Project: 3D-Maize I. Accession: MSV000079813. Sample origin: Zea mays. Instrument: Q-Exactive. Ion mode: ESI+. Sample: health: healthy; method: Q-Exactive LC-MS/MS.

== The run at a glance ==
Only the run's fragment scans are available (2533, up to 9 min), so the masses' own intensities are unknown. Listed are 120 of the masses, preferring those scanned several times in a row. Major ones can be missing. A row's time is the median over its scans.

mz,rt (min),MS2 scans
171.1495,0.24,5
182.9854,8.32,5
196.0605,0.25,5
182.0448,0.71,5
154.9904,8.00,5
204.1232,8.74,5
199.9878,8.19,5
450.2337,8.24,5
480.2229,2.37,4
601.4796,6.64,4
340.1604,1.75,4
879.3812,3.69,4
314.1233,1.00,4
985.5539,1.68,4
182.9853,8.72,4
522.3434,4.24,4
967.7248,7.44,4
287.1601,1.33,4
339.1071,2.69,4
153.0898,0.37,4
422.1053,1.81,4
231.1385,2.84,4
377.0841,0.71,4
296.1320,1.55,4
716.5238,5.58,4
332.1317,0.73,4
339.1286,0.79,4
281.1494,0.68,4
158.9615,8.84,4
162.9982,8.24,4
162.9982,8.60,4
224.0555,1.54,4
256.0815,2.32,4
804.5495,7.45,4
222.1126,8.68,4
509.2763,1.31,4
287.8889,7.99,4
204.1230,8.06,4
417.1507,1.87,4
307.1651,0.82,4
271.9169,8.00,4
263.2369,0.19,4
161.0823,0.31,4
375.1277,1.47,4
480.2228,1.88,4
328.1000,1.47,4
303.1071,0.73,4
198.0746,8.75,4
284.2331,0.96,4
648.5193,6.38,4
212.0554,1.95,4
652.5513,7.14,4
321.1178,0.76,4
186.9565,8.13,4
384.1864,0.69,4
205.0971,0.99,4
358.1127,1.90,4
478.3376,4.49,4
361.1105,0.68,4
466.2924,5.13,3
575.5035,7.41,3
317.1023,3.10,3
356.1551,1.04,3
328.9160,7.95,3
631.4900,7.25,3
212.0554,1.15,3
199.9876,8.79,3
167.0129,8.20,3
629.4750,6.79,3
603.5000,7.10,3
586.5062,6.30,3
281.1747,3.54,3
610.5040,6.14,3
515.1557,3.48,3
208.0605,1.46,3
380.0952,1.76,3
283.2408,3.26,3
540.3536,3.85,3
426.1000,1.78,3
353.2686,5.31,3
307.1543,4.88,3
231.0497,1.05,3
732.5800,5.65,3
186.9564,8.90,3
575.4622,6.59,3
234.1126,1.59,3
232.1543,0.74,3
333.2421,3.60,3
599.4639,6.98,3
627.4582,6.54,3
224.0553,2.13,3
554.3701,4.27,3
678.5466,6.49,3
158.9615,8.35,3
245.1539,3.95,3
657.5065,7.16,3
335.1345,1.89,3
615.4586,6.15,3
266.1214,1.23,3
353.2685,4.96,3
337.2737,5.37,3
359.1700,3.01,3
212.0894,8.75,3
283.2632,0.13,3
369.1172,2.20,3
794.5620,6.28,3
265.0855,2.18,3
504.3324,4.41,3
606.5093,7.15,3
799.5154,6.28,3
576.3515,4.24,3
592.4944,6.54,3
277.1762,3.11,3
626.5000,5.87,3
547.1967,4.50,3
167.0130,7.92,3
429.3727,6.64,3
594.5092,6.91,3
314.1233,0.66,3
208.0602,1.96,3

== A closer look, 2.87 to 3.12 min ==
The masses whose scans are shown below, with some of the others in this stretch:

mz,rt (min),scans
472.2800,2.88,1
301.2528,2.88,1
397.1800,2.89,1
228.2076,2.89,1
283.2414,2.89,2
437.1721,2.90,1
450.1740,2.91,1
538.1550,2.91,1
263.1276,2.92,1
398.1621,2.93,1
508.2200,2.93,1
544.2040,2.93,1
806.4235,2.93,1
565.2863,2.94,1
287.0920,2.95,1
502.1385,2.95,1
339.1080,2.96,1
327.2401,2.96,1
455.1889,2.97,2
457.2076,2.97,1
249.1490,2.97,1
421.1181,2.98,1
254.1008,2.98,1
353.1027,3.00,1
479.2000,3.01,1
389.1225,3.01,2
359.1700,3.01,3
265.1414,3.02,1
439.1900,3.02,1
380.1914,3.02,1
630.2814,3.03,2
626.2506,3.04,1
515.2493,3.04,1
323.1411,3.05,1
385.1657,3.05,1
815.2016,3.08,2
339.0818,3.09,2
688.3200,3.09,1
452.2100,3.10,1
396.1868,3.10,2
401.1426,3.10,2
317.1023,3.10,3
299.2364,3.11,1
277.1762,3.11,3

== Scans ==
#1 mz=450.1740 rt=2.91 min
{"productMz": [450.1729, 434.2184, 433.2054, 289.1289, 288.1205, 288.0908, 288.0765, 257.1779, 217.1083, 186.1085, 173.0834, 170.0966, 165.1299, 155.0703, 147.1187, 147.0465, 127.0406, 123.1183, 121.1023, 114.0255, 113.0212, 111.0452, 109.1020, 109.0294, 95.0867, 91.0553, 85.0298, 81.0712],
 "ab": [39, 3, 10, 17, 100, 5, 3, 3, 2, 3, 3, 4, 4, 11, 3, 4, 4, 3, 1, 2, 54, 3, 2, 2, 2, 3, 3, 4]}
Likely formula C20H29NO9 ([M+Na]+, ion C20H29NNaO9+). Confidence 0.91.
Peaks: m/z 450.1729 C20H29NNaO9+ (precursor) | m/z 289.1289 C13H21O7+ | m/z 288.1205 C14H19NNaO4+ | m/z 155.0703 C8H11O3+ | m/z 113.0212 C3H6NaO3+

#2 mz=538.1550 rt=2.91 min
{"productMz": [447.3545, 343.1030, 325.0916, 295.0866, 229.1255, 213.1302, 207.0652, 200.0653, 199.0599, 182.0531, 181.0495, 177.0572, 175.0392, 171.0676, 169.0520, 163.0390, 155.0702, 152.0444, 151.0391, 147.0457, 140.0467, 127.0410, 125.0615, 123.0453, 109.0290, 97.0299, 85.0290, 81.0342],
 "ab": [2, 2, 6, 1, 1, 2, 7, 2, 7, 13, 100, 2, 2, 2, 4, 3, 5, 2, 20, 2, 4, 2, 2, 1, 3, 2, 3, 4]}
The ion is C24H28NO13+. Confidence 0.96.
Peaks: m/z 325.0916 C15H17O8+ | m/z 207.0652 C11H11O4+ | m/z 199.0599 C9H11O5+ | m/z 181.0495 C9H9O4+ | m/z 155.0702 C8H11O3+ | m/z 151.0391 C8H7O3+

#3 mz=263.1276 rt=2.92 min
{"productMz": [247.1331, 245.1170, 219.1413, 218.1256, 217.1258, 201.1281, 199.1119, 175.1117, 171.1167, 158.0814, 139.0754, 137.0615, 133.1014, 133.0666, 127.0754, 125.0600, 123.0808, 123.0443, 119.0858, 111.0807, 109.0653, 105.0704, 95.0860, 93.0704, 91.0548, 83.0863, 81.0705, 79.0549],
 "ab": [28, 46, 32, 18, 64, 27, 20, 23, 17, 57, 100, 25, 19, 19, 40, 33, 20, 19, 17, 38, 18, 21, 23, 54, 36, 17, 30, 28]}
Mass differences fit H2O to 245.1170, CH2O2 + H2O to 199.1119. Fragments with one fitting formula: 171.1167 C13H15+, 133.1014 C10H13+, 125.0600 C7H9O2+, 123.0808 C8H11O+, 119.0858 C9H11+, 111.0807 C7H11O+, 109.0653 C7H9O+, 105.0704 C8H9+, 95.0860 C7H11+, 93.0704 C7H9+, 91.0548 C7H7+, 83.0863 C6H11+, 81.0705 C6H9+, 79.0549 C6H7+. Possible markers: 91.0548 (benzyl or tropylium). Formula: undetermined. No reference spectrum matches.

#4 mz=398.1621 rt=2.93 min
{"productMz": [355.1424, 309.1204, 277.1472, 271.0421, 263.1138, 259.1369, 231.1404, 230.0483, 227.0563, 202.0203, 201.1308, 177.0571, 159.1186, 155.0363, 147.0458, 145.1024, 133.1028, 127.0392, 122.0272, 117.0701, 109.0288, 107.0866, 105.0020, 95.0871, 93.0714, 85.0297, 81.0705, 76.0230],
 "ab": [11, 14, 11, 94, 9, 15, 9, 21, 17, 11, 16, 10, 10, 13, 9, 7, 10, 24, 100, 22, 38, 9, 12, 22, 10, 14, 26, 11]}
Fragments with one fitting formula: 117.0701 C9H9+, 109.0288 C6H5O2+, 107.0866 C8H11+, 81.0705 C6H9+. Formula: undetermined. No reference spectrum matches.

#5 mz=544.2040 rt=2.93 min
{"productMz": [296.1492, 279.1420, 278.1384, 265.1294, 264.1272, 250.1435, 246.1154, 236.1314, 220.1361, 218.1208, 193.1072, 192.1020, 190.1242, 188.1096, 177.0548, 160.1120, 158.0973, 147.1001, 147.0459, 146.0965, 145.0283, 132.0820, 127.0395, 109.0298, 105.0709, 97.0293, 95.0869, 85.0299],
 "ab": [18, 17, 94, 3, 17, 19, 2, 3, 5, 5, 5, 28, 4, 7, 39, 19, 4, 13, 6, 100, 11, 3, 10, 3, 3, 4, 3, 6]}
Ion formula probably C24H34NO13+. Confidence 0.59.
Peaks: m/z 296.1492 C15H22NO5+ | m/z 278.1384 C15H20NO4+ | m/z 250.1435 C14H20NO3+ | m/z 192.1020 C11H14NO2+ | m/z 177.0548 C10H9O3+ | m/z 160.1120 C11H14N+ | m/z 146.0965 C10H12N+ | m/z 145.0283 C9H5O2+ | m/z 127.0395 C6H7O3+

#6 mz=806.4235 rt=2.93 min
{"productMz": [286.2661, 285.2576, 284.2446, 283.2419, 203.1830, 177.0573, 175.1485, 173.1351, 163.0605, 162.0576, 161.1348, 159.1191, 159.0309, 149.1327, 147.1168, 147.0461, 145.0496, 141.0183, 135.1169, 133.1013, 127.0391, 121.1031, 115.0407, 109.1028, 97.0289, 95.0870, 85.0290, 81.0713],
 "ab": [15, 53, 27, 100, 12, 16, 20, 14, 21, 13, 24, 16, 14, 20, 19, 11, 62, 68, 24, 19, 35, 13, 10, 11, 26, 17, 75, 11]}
Fragments with one fitting formula: 149.1327 C11H17+, 147.1168 C11H15+, 135.1169 C10H15+, 133.1013 C10H13+, 97.0289 C5H5O2+, 85.0290 C4H5O2+. Formula: undetermined. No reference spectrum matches.

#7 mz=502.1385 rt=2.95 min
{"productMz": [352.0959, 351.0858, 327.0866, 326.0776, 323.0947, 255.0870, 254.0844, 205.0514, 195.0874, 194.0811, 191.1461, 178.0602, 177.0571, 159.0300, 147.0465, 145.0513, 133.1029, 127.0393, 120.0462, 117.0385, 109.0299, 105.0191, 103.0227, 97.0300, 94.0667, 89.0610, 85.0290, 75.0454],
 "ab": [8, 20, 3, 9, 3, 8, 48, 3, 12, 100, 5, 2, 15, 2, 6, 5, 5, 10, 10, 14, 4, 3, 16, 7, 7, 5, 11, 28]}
Fragments with one fitting formula: 127.0393 C6H7O3+, 85.0290 C4H5O2+. Formula: undetermined. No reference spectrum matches.

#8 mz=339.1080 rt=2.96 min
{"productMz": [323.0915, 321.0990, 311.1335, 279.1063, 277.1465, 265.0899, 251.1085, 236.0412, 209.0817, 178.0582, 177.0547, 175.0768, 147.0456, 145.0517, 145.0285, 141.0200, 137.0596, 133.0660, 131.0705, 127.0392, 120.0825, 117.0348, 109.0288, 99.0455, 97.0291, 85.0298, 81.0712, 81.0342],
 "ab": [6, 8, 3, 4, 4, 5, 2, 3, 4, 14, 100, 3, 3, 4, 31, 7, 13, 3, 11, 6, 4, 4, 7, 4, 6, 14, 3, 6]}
The ion is C16H19O8+. Confidence 1.00.
Peaks: m/z 321.0990 C16H17O7+ (H2O lost) | m/z 209.0817 C11H13O4+ | m/z 177.0547 C10H9O3+ | m/z 145.0285 C9H5O2+ | m/z 137.0596 C8H9O2+ | m/z 131.0705 C6H11O3+ | m/z 127.0392 C6H7O3+ | m/z 109.0288 C6H5O2+ | m/z 97.0291 C5H5O2+ | m/z 81.0342 C5H5O+

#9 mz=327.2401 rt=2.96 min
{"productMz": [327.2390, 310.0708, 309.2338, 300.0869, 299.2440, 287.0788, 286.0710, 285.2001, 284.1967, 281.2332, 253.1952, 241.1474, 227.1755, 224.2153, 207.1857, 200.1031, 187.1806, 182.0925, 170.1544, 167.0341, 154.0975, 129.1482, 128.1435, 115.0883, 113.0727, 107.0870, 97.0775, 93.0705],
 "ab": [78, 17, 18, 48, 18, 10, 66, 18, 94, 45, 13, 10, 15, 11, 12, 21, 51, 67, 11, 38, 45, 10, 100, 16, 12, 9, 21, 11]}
Fragments with one fitting formula: 154.0975 C7H12N3O+, 128.1435 C8H18N+, 93.0705 C7H9+. Ranked ion formulas (unconfirmed): C16H31N4O3+ 0.19. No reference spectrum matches.

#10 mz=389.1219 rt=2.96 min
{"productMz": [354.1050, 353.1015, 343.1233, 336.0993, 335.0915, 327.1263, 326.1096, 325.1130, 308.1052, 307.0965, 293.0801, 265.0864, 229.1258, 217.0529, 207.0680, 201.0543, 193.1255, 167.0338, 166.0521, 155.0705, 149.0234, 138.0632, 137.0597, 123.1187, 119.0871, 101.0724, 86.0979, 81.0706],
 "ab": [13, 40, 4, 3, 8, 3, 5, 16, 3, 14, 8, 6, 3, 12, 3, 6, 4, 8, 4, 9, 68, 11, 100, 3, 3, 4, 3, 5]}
Likely formula C20H20O8 ([M+H]+, ion C20H21O8+). Confidence 0.93.
Structure candidates for C20H20O8 [M+H]+, most likely first: COc1cc(C2OC(O)C3C(c4ccc(O)c(OC)c4)OC(=O)C23)ccc1O (18%) | COc1cc(C2C(C(=O)O)C(C(=O)O)C2c2ccc(O)c(OC)c2)ccc1O (6%) | COc1cc(C2Oc3c(OC)cc(C=CC(=O)O)cc3C2C(O)O)ccc1O (3%) | COc1cc(C=C(C(=O)O)C(Cc2ccc(O)c(OC)c2)C(=O)O)ccc1O (in silico) (3%) | none of these (70%)
Peaks: m/z 353.1015 C20H17O6+ (2 H2O lost) | m/z 335.0915 C20H15O5+ (3 H2O lost) | m/z 307.0965 C19H15O4+ | m/z 293.0801 C18H13O4+ | m/z 265.0864 C17H13O3+ | m/z 201.0543 C12H9O3+ | m/z 167.0338 C8H7O4+ | m/z 155.0705 C8H11O3+ | m/z 149.0234 C8H5O3+ | m/z 137.0597 C8H9O2+ | m/z 81.0706 C6H9+

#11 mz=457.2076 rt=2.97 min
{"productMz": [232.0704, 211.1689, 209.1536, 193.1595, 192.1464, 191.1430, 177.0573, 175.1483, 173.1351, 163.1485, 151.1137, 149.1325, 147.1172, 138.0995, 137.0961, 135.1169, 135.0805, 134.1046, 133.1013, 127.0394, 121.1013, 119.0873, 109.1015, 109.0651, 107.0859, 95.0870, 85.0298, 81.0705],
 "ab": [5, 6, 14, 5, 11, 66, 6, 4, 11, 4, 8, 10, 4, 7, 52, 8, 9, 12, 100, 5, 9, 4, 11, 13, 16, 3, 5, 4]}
The ion is C22H33O10+. Confidence 1.00. Likely class: Fatty Acyls.
Peaks: m/z 211.1689 C13H23O2+ | m/z 209.1536 C13H21O2+ | m/z 193.1595 C13H21O+ | m/z 191.1430 C13H19O+ | m/z 149.1325 C11H17+ | m/z 137.0961 C9H13O+ | m/z 135.1169 C10H15+ | m/z 135.0805 C9H11O+ | m/z 133.1013 C10H13+ | m/z 127.0394 C6H7O3+ | m/z 121.1013 C9H13+ | m/z 109.1015 C8H13+ | m/z 109.0651 C7H9O+ | m/z 107.0859 C8H11+ | m/z 81.0705 C6H9+

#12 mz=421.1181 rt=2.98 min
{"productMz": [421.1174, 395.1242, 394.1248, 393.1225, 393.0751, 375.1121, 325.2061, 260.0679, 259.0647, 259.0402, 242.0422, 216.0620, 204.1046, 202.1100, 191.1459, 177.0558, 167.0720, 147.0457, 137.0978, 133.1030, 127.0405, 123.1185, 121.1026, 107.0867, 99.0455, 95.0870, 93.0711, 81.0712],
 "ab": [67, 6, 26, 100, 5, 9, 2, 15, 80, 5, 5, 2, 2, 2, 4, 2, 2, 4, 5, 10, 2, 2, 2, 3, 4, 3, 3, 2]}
Mass differences fit C6H10O5 to 259.0647. Formula: undetermined. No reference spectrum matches.

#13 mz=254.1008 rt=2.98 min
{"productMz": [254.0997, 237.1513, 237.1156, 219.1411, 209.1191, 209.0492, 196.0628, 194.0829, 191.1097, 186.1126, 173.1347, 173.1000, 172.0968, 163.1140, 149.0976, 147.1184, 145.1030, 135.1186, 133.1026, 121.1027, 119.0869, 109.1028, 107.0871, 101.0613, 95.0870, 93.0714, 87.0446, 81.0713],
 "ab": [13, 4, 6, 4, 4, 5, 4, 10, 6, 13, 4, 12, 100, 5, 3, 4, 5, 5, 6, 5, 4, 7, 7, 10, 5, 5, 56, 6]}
Likely formula C10H17NO5 ([M+Na]+, ion C10H17NNaO5+). Another ion of the same compound would help confirm this. Confidence 0.85.
Peaks: m/z 254.0997 C10H17NNaO5+ (precursor) | m/z 186.1126 C9H16NO3+ (CHNaO2 lost) | m/z 172.0968 C8H14NO3+ (C2H3NaO2 lost) | m/z 87.0446 C4H7O2+

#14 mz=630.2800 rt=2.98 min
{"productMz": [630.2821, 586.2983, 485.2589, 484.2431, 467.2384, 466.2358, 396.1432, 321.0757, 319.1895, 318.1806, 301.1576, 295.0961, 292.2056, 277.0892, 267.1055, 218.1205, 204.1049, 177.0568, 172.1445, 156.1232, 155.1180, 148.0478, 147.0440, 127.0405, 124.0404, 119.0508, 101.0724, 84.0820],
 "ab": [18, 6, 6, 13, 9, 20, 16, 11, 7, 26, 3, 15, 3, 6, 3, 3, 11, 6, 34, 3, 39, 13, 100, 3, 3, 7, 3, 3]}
Likely formula C35H39N3O8 ([M+H]+, ion C35H40N3O8+). Confidence 0.92.
Peaks: m/z 630.2821 C35H40N3O8+ (precursor) | m/z 485.2589 C34H33N2O+ | m/z 484.2431 C26H34N3O6+ | m/z 466.2358 C26H32N3O5+ | m/z 321.0757 C19H13O5+ | m/z 318.1806 C17H24N3O3+ | m/z 172.1445 C8H18N3O+ | m/z 155.1180 C8H15N2O+ | m/z 147.0440 C9H7O2+

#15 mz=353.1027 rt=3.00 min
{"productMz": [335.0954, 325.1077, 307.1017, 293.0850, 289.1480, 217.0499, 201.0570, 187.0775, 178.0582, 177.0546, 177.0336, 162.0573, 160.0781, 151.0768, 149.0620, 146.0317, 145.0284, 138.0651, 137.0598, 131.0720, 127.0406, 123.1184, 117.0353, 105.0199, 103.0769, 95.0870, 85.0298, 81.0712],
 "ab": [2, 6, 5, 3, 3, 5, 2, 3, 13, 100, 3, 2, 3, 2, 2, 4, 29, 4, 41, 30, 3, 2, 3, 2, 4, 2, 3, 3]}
Comes out with scan 10, and the two masses fit one molecule, C20H20O8, as [M+H]+ there and [M+H-2H2O]+ here. So this ion is probably C20H17O6+.
Peaks: m/z 325.1077 C19H17O5+ (CO lost) | m/z 217.0499 C12H9O4+ | m/z 177.0546 C10H9O3+ | m/z 145.0284 C9H5O2+ | m/z 137.0598 C8H9O2+

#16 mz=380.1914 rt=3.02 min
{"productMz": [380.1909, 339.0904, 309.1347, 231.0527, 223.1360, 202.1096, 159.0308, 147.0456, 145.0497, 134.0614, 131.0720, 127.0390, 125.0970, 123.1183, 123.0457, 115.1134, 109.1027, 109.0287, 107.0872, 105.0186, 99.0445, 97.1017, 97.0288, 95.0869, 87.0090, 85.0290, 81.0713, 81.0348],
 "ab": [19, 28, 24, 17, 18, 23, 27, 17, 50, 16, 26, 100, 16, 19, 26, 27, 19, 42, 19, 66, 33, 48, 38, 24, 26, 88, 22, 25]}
Likely formula C16H26O9 ([M+NH4]+, ion C16H30NO9+). Confidence 0.95.
Peaks: m/z 380.1909 C16H30NO9+ (precursor) | m/z 309.1347 C16H21O6+ | m/z 145.0497 C6H9O4+ | m/z 127.0390 C6H7O3+ | m/z 125.0970 C8H13O+ | m/z 109.0287 C6H5O2+ | m/z 105.0186 C3H5O4+ | m/z 99.0445 C5H7O2+ | m/z 97.1017 C7H13+ | m/z 97.0288 C5H5O2+ | m/z 85.0290 C4H5O2+

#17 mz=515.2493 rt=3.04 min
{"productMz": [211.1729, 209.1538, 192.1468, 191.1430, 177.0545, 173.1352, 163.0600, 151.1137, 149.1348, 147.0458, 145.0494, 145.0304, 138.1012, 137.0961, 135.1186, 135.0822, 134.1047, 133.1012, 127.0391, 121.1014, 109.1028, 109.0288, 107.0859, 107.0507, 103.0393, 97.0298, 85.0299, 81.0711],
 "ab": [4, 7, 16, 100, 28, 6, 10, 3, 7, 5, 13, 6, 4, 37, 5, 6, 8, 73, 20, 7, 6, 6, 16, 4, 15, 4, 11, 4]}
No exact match. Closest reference: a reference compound, CC1=C(C=CC(C)OC2OC(CO)C(O)C(O)C2OC2OCC(O)(CO)C2O)C(C)(C)CC(=O)C1 ([M+H]+ 503.2487), shifted by +12.0000 (+C). Ion C25H39O11+, neutral C25H38O11. The link is tentative.
Peaks: m/z 209.1538 C13H21O2+ | m/z 191.1430 C13H19O+ | m/z 145.0494 C6H9O4+ | m/z 137.0961 C9H13O+ | m/z 133.1012 C10H13+ | m/z 121.1014 C9H13+ | m/z 109.0288 C6H5O2+ | m/z 107.0859 C8H11+

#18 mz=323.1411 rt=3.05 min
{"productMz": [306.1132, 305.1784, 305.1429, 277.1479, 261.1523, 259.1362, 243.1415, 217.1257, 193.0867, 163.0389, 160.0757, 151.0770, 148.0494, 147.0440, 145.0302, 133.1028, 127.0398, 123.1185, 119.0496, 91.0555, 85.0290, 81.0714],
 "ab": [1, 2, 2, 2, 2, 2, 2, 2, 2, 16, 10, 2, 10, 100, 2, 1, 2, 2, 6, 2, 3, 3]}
Best structure, with high confidence: N-(p-Coumaroyl) serotonin, O=C(C=Cc1ccc(O)cc1)NCCc1c[nH]c2ccc(O)cc12 (C19H18N2O3, [M+H]+). Confidence 0.92.
Structure candidates for C19H18N2O3 [M+H]+, most likely first: N-(p-Coumaroyl) serotonin, O=C(C=Cc1ccc(O)cc1)NCCc1c[nH]c2ccc(O)cc12 (92%) | none of these (8%)
Peaks: m/z 163.0389 C9H7O3+ | m/z 160.0757 C10H10NO+ (*CCc1c[nH]c2ccc(O)cc12) | m/z 147.0440 C9H7O2+ coumaroyl acylium | m/z 119.0496 C8H7O+ (*C=Cc1ccc(O)cc1)

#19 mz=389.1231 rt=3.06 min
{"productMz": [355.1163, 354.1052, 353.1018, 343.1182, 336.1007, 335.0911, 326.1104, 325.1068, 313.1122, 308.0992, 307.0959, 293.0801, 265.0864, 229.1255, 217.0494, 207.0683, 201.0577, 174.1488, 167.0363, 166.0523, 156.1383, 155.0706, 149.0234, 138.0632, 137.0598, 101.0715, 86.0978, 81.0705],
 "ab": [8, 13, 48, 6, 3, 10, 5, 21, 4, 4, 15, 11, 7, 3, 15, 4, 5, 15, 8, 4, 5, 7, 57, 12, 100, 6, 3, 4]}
Likely formula C20H20O8 ([M+H]+, ion C20H21O8+). Confidence 0.94.
Structure candidates for C20H20O8 [M+H]+, most likely first: COc1cc(C2OC(O)C3C(c4ccc(O)c(OC)c4)OC(=O)C23)ccc1O (18%) | COc1cc(C2C(C(=O)O)C(C(=O)O)C2c2ccc(O)c(OC)c2)ccc1O (6%) | COc1cc(C2Oc3c(OC)cc(C=CC(=O)O)cc3C2C(O)O)ccc1O (3%) | COc1cc(C=C(C(=O)O)C(Cc2ccc(O)c(OC)c2)C(=O)O)ccc1O (in silico) (3%) | none of these (70%)
Peaks: m/z 353.1018 C20H17O6+ (2 H2O lost) | m/z 343.1182 C19H19O6+ (CH2O2 lost) | m/z 335.0911 C20H15O5+ (3 H2O lost) | m/z 325.1068 C19H17O5+ (CH2O2 + H2O lost) | m/z 307.0959 C19H15O4+ | m/z 293.0801 C18H13O4+ | m/z 265.0864 C17H13O3+ | m/z 217.0494 C12H9O4+ | m/z 155.0706 C8H11O3+ | m/z 149.0234 C8H5O3+ | m/z 137.0598 C8H9O2+

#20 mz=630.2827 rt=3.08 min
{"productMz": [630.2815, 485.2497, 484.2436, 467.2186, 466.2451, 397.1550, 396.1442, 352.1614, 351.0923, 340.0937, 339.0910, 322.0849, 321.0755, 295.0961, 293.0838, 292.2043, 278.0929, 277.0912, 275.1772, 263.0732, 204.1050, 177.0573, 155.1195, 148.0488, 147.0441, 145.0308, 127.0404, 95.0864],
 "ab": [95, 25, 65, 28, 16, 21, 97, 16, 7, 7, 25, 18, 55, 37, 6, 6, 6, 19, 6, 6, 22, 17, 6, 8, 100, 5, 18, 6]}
Likely formula C35H39N3O8 ([M+H]+, ion C35H40N3O8+). A better scan would help confirm this. Confidence 0.77.
Peaks: m/z 630.2815 C35H40N3O8+ (precursor) | m/z 484.2436 C26H34N3O6+ | m/z 467.2186 C26H31N2O6+ | m/z 397.1550 C25H21N2O3+ | m/z 396.1442 C22H22NO6+ | m/z 322.0849 C19H14O5+• | m/z 321.0755 C19H13O5+ | m/z 275.1772 C16H23N2O2+ | m/z 177.0573 C13H7N+• | m/z 147.0441 C9H7O2+ | m/z 95.0864 C7H11+

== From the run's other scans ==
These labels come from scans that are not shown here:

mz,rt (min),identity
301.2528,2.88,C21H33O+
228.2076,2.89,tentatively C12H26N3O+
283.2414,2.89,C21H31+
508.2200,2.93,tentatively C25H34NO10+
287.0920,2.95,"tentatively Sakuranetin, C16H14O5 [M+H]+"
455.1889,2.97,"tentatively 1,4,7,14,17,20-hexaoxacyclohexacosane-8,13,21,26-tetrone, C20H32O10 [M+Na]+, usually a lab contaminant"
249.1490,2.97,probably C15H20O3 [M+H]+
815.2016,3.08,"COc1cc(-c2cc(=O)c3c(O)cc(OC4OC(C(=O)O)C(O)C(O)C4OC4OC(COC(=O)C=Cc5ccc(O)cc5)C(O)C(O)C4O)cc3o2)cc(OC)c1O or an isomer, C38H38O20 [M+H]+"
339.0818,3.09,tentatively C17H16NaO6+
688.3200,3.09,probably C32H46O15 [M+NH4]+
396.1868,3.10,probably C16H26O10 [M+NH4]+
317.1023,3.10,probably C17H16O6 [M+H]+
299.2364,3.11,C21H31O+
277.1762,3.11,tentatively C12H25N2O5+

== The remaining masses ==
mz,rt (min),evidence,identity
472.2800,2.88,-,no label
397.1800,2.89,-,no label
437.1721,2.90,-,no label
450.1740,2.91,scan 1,probably C20H29NO9 [M+Na]+
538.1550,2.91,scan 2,C24H28NO13+
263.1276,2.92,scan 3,no label
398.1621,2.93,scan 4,no label
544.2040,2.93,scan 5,tentatively C24H34NO13+
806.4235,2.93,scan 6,no label
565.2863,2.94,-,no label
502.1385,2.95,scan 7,no label
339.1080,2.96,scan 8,C16H19O8+
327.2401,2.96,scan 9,no label
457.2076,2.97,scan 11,C22H33O10+
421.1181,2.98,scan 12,no label
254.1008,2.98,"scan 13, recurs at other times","probably C10H17NO5 [M+Na]+ (perhaps background, or a peak's tail)"
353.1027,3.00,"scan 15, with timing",probably [M+H-2H2O]+ of the molecule that gives 389.1225 (C20H20O8)
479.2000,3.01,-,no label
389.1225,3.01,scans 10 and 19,probably C20H20O8 [M+H]+
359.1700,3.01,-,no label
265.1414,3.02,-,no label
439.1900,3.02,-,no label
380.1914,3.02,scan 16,probably C16H26O9 [M+NH4]+
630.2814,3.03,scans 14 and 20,probably C35H39N3O8 [M+H]+
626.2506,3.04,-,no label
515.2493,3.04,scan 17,probably C25H38O11 [M+H]+
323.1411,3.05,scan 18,"N-(p-Coumaroyl) serotonin, C19H18N2O3 [M+H]+"
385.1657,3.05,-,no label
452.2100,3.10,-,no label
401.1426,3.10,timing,probably [M+Na]+ of the molecule that gives 396.1868 (C16H26O10)

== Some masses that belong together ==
- At 3.01 min, 2 masses probably come from one molecule, C20H20O8: 389.1225 [M+H]+ and 353.1027 [M+H-2H2O]+.
- At 3.10 min, 2 masses probably come from one molecule, C16H26O10: 396.1868 [M+NH4]+ and 401.1426 [M+Na]+.